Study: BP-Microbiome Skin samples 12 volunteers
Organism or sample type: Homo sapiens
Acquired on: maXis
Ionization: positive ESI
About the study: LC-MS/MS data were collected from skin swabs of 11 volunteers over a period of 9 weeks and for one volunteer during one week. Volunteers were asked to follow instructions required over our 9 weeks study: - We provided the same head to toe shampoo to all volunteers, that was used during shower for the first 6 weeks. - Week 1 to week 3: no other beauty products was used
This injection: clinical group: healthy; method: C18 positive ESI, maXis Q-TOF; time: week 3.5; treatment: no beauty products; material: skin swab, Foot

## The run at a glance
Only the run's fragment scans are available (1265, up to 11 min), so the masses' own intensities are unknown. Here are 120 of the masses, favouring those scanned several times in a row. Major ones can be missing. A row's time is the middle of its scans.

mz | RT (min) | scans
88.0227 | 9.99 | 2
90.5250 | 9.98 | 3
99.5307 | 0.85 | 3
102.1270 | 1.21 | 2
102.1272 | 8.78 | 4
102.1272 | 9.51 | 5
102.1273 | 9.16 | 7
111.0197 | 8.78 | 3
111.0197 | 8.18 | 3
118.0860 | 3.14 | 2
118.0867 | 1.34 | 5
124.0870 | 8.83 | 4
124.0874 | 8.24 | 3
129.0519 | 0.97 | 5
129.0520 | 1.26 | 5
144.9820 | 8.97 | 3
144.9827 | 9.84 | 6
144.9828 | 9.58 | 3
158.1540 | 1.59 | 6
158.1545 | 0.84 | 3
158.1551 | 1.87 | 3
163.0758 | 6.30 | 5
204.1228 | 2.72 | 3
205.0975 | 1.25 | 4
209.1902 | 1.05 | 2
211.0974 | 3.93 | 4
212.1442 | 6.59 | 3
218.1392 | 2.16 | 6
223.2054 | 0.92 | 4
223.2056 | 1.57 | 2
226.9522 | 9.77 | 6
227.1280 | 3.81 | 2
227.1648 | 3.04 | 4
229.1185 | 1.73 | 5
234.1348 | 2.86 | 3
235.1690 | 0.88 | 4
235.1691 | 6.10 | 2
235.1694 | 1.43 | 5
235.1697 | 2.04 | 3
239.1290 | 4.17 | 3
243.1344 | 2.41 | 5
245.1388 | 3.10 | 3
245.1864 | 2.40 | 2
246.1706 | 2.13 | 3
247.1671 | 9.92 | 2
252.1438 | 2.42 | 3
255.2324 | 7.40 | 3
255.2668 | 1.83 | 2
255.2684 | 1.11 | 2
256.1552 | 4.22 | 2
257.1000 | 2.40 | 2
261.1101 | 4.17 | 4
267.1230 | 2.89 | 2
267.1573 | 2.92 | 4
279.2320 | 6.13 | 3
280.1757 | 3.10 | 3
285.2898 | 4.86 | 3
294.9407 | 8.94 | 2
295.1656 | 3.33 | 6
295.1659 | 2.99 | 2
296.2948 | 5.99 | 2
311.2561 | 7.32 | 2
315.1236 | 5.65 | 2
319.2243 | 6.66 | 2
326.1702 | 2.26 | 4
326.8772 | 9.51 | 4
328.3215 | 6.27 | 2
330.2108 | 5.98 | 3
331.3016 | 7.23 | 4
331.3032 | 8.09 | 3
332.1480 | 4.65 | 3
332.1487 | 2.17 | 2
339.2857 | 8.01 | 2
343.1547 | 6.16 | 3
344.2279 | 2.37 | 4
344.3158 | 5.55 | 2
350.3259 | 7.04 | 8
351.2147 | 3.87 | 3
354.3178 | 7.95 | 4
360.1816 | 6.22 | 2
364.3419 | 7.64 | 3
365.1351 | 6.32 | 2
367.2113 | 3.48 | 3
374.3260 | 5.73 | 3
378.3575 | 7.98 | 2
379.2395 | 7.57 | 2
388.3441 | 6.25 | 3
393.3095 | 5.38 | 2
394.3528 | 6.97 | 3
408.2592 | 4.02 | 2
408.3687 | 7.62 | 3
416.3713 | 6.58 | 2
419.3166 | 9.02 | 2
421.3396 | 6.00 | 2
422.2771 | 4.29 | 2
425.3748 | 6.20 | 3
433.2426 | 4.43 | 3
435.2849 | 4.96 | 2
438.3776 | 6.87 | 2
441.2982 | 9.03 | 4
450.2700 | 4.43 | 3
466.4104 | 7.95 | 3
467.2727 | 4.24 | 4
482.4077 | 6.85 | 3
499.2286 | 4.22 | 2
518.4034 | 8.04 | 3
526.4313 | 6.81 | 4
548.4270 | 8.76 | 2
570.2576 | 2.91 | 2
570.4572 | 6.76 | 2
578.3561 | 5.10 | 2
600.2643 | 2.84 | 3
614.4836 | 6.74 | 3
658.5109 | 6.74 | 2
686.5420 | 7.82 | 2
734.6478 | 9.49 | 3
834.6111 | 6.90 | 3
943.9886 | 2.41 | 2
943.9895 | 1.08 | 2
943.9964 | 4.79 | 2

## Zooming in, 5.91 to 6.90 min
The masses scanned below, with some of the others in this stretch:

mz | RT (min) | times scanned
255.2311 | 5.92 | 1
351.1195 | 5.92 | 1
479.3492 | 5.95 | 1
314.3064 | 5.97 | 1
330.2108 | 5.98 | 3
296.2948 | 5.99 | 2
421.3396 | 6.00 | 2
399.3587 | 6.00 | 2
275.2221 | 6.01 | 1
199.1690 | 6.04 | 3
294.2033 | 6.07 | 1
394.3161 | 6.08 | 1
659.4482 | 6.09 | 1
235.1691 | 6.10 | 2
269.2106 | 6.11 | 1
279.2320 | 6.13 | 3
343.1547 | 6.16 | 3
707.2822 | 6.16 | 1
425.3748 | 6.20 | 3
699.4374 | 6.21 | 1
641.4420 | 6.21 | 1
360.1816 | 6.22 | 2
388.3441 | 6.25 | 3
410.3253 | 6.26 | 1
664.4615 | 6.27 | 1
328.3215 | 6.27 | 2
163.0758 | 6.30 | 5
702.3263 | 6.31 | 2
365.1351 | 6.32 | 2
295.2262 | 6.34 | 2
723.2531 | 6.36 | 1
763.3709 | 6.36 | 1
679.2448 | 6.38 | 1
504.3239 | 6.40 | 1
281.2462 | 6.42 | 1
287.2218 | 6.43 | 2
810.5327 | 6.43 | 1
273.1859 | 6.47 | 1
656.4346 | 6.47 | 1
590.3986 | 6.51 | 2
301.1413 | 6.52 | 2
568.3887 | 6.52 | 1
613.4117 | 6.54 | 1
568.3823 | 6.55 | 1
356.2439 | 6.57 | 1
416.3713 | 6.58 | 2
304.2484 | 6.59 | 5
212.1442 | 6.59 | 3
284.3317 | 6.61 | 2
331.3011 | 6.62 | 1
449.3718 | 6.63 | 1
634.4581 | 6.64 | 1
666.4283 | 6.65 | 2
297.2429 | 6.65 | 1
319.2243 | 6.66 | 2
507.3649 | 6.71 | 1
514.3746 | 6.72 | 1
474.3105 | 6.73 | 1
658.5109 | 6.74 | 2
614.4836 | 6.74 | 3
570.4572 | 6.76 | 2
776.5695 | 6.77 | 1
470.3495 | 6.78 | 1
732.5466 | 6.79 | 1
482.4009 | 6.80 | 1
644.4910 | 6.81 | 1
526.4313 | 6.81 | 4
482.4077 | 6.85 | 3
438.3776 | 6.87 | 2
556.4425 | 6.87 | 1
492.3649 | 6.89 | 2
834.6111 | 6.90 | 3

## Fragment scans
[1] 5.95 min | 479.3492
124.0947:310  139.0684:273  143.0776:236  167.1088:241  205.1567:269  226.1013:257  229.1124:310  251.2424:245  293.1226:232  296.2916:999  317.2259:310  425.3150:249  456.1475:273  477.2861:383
Losses from the precursor: 3 H2O to 425.3150.

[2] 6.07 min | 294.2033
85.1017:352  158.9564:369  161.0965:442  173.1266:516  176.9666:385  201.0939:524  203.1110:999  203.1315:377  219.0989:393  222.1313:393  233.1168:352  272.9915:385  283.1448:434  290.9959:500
Best ion formula, uncertain: C15H29NNaO3+. Another ion of the same compound would help confirm this. Some main peaks are unassigned, so the spectrum may be mixed.

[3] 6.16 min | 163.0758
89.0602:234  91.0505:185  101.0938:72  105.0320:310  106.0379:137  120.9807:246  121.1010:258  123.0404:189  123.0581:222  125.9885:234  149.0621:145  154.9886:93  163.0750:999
Ion C10H11O2+, likely [M+H]+ of C10H10O2; structure open.

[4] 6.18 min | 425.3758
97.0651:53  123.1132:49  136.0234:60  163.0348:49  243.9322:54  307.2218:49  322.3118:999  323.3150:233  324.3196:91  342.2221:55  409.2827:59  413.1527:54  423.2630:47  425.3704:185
Ion C25H49N2O3+, likely [M+H]+ of C25H48N2O3; structure open. This scan alone may not settle the call.
Candidates, with the chance of each: 14% CCCCCCCCC=CCCCCCCCC(=O)NCCC[N+](C)(C)CC(=O)[O-] as [M+H]+; 6% CCCCCCCCC=CCCCCCCCC(=O)NCCC[N+](C)(C)CC(=O)O as [M]+; 80% not listed
Assigned peaks: 97.0651 = C6H9O+; 322.3118 = C21H40NO+; 425.3704 = C25H49N2O3+ (precursor)

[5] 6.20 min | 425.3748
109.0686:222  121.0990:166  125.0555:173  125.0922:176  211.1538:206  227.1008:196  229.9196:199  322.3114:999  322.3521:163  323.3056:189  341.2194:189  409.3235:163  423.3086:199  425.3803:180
Best ion formula, uncertain: C25H49N2O3+. This scan alone may not settle the call. Some main peaks are unassigned, so the spectrum may be mixed.

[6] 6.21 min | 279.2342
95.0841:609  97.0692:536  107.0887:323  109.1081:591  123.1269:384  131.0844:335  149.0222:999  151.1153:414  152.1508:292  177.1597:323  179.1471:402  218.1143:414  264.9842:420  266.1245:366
Best ion formula, uncertain: C18H31O2+. This scan alone may not settle the call. Some main peaks are unassigned, so the spectrum may be mixed.

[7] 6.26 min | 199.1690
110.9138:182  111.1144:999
Best ion formula, uncertain: C12H23O2+. May be an in-source fragment.

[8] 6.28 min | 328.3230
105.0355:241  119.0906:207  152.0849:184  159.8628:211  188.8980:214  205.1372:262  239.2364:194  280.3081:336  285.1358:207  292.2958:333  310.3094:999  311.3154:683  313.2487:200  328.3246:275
Best ion formula, uncertain: C20H42NO2+. Some main peaks are unassigned, so the spectrum may be mixed.

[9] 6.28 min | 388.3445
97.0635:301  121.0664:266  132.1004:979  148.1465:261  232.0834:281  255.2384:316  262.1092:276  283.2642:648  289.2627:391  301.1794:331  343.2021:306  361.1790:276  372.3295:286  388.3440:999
Best ion formula, uncertain: C22H46NO4+. This scan alone may not settle the call.

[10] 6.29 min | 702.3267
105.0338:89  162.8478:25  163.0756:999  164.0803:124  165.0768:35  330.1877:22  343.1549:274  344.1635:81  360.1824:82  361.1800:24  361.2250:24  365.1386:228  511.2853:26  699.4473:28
[2M+NH4]+ of C20H22O5; a weak lead is Di(propylene glycol) dibenzoate, CC(COCC(C)OC(=O)c1ccccc1)OC(=O)c1ccccc1 or something close to it. Another ion of the same compound would help confirm this.
Assigned peaks: 105.0338 = C7H5O+; 163.0756 = C10H11O2+; 343.1549 = C20H23O5+; 344.1635 = C23H22NO2+; 360.1824 = C20H26NO5+; 365.1386 = C22H21O5+

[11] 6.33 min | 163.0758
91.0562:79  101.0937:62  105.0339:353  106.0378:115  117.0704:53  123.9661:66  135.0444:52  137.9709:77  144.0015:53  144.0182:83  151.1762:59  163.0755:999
Ion C10H11O2+, likely [M+H]+ of C10H10O2; structure open.

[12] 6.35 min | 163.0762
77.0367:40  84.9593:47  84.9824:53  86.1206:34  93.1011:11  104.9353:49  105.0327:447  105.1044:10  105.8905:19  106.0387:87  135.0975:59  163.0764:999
Ion C10H11O2+, likely [M+H]+ of C10H10O2; structure open. This scan alone may not settle the call.
Candidates for C10H10O2 [M+H]+, with the chance of each: 35% Benzoylacetone, CC(=O)CC(=O)c1ccccc1; 15% Allyl benzoate, C=CCOC(=O)c1ccccc1; 9% 1-(7-methoxycyclohepta-1,3,4,6-tetraen-1-yl)ethanone, COC1=CC=C=CC=C1C(C)=O; 41% not listed
Assigned peaks: 105.0327 = C7H5O+; 163.0764 = C10H11O2+ (precursor)

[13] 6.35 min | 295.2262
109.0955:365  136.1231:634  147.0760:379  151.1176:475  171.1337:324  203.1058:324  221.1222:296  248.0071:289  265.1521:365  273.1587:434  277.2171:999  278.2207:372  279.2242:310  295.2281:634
Best ion formula, uncertain: C18H31O3+. Some main peaks are unassigned, so the spectrum may be mixed.

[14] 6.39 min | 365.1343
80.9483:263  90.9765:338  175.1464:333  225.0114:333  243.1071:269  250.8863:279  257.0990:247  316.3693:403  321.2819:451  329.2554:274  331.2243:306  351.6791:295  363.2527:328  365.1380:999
Comes out with scan 10, and together they fit one molecule, C20H22O5, as [2M+NH4]+ there and [M+Na]+ here. So this ion is probably C20H22NaO5+.

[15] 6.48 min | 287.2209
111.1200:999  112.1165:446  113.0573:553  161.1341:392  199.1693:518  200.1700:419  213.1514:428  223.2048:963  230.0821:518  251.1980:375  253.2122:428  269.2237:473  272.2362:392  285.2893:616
Best ion formula, uncertain: C16H31O4+. Another ion of the same compound would help confirm this. Some main peaks are unassigned, so the spectrum may be mixed.

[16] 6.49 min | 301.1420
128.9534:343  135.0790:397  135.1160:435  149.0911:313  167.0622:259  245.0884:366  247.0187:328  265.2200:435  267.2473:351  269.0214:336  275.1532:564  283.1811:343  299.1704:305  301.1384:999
Best ion formula, uncertain: C16H22NaO4+. This scan alone may not settle the call. Some main peaks are unassigned, so the spectrum may be mixed.

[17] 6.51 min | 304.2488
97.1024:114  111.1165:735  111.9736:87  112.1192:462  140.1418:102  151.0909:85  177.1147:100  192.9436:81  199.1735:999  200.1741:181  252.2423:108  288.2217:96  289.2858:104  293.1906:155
Best ion formula, uncertain: C16H34NO4+. Some main peaks are unassigned, so the spectrum may be mixed.

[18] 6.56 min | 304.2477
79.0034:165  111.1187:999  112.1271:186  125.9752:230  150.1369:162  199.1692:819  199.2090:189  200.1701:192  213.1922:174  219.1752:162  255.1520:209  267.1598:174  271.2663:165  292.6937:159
Best ion formula, uncertain: C16H34NO4+. Some main peaks are unassigned, so the spectrum may be mixed.

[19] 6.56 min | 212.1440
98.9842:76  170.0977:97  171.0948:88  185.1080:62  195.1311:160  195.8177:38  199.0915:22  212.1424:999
Ion formula C15H18N+; adduct and structure open. This scan alone may not settle the call.

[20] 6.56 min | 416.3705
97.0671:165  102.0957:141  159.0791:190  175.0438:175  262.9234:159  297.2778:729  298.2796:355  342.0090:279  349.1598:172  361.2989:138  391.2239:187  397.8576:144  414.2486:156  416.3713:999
Best ion formula, uncertain: C24H50NO4+. This scan alone may not settle the call. Some main peaks are unassigned, so the spectrum may be mixed.

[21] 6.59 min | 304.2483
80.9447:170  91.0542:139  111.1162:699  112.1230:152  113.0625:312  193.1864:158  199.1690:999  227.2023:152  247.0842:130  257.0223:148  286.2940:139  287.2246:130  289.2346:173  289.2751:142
Best ion formula, uncertain: C16H34NO4+.
Assigned peaks: 91.0542 = C7H7+; 111.1162 = C8H15+; 199.1690 = C12H23O2+; 227.2023 = C14H27O2+

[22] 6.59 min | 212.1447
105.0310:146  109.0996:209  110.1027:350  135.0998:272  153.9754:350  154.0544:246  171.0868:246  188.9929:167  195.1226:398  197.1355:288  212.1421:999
Best ion formula, uncertain: C15H18N+. This scan alone may not settle the call. Some main peaks are unassigned, so the spectrum may be mixed.

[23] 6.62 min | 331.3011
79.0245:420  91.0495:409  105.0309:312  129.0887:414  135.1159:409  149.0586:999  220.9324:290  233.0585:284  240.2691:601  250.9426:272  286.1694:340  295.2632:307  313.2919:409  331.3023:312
Losses from the precursor: H2O to 313.2919.

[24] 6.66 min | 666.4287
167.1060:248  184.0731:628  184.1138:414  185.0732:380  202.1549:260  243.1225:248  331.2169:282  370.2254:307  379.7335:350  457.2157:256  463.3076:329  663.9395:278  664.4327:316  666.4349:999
Best ion formula, uncertain: C33H65NO10P+. This scan alone may not settle the call.
Assigned peaks: 167.1060 = C10H15O2+; 184.0731 = C5H15NO4P+; 243.1225 = C12H19O5+; 457.2157 = C19H38O10P+

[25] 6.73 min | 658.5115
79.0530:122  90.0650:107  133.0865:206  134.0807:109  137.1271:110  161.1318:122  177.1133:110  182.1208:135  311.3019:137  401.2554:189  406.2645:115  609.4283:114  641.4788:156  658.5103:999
Best ion formula, uncertain: C33H72NO11+.

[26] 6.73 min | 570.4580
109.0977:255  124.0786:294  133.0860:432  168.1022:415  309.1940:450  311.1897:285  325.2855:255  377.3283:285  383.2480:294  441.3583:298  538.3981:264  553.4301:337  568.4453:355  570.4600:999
Best ion formula, uncertain: C29H64NO9+. The call may need more than this one scan.

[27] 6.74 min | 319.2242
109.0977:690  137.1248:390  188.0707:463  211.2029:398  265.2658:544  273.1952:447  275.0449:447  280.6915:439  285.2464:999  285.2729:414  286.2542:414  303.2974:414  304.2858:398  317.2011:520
Ion formula C18H32NaO3+; adduct and structure open. Another ion of the same compound would help confirm this. Some main peaks are unassigned, so the spectrum may be mixed.

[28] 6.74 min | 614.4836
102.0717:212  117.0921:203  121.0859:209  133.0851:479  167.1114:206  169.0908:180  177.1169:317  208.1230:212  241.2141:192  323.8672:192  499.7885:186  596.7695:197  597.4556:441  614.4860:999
Ion formula C31H68NO10+; adduct and structure open. This scan alone may not settle the call. Some main peaks are unassigned, so the spectrum may be mixed.

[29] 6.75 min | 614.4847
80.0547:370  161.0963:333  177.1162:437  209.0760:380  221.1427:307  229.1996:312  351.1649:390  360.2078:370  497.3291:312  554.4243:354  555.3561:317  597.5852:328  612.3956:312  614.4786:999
Ion formula C31H68NO10+; adduct and structure open. This scan alone may not settle the call. Some main peaks are unassigned, so the spectrum may be mixed.

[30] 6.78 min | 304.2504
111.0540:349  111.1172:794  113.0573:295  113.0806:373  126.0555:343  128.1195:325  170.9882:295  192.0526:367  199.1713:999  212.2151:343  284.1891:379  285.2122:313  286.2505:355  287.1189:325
Best ion formula, uncertain: C16H34NO4+. This scan alone may not settle the call. Some main peaks are unassigned, so the spectrum may be mixed.

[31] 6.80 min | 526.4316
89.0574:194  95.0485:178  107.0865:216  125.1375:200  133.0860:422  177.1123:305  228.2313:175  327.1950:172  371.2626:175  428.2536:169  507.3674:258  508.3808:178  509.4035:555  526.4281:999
Best ion formula, uncertain: C27H60NO8+. This scan alone may not settle the call.

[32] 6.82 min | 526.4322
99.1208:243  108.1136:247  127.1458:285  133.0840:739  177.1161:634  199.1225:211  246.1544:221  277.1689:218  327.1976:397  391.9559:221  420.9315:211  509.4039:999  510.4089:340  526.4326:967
Best ion formula, uncertain: C27H60NO8+. This scan alone may not settle the call.

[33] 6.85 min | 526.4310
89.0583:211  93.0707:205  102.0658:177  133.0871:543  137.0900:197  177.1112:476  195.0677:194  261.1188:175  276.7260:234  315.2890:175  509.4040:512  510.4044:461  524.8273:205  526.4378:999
Losses from the precursor: NH3 to 509.4040. Fragments with one fitting formula: 93.0707 C7H9+, 89.0583 C4H9O2+.

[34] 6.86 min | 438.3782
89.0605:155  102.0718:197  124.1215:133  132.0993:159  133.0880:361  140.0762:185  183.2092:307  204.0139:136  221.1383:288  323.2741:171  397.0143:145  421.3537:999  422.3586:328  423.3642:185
Ion formula C23H52NO6+; adduct and structure open. This scan alone may not settle the call.

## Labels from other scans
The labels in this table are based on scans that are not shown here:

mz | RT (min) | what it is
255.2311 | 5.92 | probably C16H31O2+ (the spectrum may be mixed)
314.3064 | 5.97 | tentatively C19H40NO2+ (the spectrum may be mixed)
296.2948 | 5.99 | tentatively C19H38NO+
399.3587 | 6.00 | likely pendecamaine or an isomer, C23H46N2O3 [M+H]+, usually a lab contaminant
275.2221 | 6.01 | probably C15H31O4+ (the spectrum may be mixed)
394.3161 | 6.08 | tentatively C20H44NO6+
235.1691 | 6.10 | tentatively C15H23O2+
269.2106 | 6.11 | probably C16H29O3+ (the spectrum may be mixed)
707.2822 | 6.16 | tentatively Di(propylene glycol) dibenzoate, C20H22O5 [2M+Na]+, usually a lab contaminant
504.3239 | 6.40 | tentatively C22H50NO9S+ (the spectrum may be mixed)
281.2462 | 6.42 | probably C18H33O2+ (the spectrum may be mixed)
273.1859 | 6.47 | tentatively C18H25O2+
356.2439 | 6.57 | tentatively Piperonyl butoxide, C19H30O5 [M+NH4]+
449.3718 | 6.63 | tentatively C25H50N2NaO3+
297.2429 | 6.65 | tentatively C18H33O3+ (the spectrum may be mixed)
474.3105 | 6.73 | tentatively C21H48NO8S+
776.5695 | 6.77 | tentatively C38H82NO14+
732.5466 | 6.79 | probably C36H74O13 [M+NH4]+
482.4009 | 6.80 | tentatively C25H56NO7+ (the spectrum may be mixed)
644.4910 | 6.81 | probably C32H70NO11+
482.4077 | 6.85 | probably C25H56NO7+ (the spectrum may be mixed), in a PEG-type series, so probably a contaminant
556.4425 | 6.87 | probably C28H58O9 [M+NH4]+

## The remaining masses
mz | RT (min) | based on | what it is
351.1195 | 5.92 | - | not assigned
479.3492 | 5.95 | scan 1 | not assigned
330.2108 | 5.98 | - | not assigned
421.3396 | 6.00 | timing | probably [M+Na]+ of the molecule that gives 399.3587 (likely pendecamaine or an isomer), usually a lab contaminant
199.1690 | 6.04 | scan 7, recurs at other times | tentatively C12H23O2+ (perhaps background, or a peak's tail)
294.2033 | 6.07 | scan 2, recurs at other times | tentatively C15H29NNaO3+ (the spectrum may be mixed) (perhaps background, or a peak's tail)
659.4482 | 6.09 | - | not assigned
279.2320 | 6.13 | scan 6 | tentatively C18H31O2+ (the spectrum may be mixed)
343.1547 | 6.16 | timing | probably [M+H]+ of the molecule that gives 707.2822 (tentatively Di(propylene glycol) dibenzoate), usually a lab contaminant
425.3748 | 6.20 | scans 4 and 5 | probably C25H48N2O3 [M+H]+
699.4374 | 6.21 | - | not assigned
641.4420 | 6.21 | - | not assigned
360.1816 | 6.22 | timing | probably [M+NH4]+ of the molecule that gives 707.2822 (tentatively Di(propylene glycol) dibenzoate), usually a lab contaminant
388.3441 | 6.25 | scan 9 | tentatively C22H46NO4+
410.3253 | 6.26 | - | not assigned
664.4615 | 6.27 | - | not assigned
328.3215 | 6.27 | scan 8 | tentatively C20H42NO2+ (the spectrum may be mixed)
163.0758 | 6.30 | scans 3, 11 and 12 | probably C10H10O2 [M+H]+
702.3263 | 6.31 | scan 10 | tentatively Di(propylene glycol) dibenzoate or an isomer, C20H22O5 [2M+NH4]+, usually a lab contaminant
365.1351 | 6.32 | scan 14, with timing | probably [M+Na]+ of the molecule that gives 702.3263 (tentatively Di(propylene glycol) dibenzoate or an isomer), usually a lab contaminant
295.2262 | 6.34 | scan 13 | tentatively C18H31O3+ (the spectrum may be mixed)
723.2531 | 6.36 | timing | probably [2M+K]+ of the molecule that gives 702.3263 (tentatively Di(propylene glycol) dibenzoate or an isomer), usually a lab contaminant
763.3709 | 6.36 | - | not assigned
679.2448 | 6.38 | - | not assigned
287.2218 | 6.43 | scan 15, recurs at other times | tentatively C16H31O4+ (the spectrum may be mixed) (perhaps background, or a peak's tail)
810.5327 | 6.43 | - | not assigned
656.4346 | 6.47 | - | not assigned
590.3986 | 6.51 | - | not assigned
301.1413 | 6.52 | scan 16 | tentatively C16H22NaO4+ (the spectrum may be mixed)
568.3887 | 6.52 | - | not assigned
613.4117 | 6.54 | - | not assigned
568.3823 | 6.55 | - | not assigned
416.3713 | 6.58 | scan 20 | tentatively C24H50NO4+ (the spectrum may be mixed)
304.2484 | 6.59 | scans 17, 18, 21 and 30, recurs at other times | tentatively C16H34NO4+ (the spectrum may be mixed) (perhaps background, or a peak's tail)
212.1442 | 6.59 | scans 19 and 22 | probably C15H18N+
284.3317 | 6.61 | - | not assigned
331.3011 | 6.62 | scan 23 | not assigned
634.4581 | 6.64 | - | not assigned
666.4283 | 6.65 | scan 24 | tentatively C33H65NO10P+
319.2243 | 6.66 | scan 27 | probably C18H32NaO3+ (the spectrum may be mixed)
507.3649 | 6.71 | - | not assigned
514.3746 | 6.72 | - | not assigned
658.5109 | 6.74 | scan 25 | tentatively C33H72NO11+, in a PEG-type series, so probably a contaminant
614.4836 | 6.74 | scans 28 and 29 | probably C31H68NO10+ (the spectrum may be mixed), in a PEG-type series, so probably a contaminant
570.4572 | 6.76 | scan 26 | tentatively C29H64NO9+, in a PEG-type series, so probably a contaminant
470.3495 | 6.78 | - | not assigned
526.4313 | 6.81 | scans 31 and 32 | tentatively C27H60NO8+, in a PEG-type series, so probably a contaminant
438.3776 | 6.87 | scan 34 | probably C23H52NO6+
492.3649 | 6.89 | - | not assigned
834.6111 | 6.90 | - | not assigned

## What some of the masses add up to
- At 6.00 min, 2 masses probably come from one molecule, likely pendecamaine or an isomer (C23H46N2O3), usually a lab contaminant: 399.3587 [M+H]+ and 421.3396 [M+Na]+.
- At 6.16 min, 3 masses probably come from one molecule, tentatively Di(propylene glycol) dibenzoate (C20H22O5), usually a lab contaminant: 707.2822 [2M+Na]+, 343.1547 [M+H]+ and 360.1816 [M+NH4]+.
- At 6.31 min, 3 masses probably come from one molecule, tentatively Di(propylene glycol) dibenzoate or an isomer (C20H22O5), usually a lab contaminant: 702.3263 [2M+NH4]+, 365.1351 [M+Na]+ and 723.2531 [2M+K]+.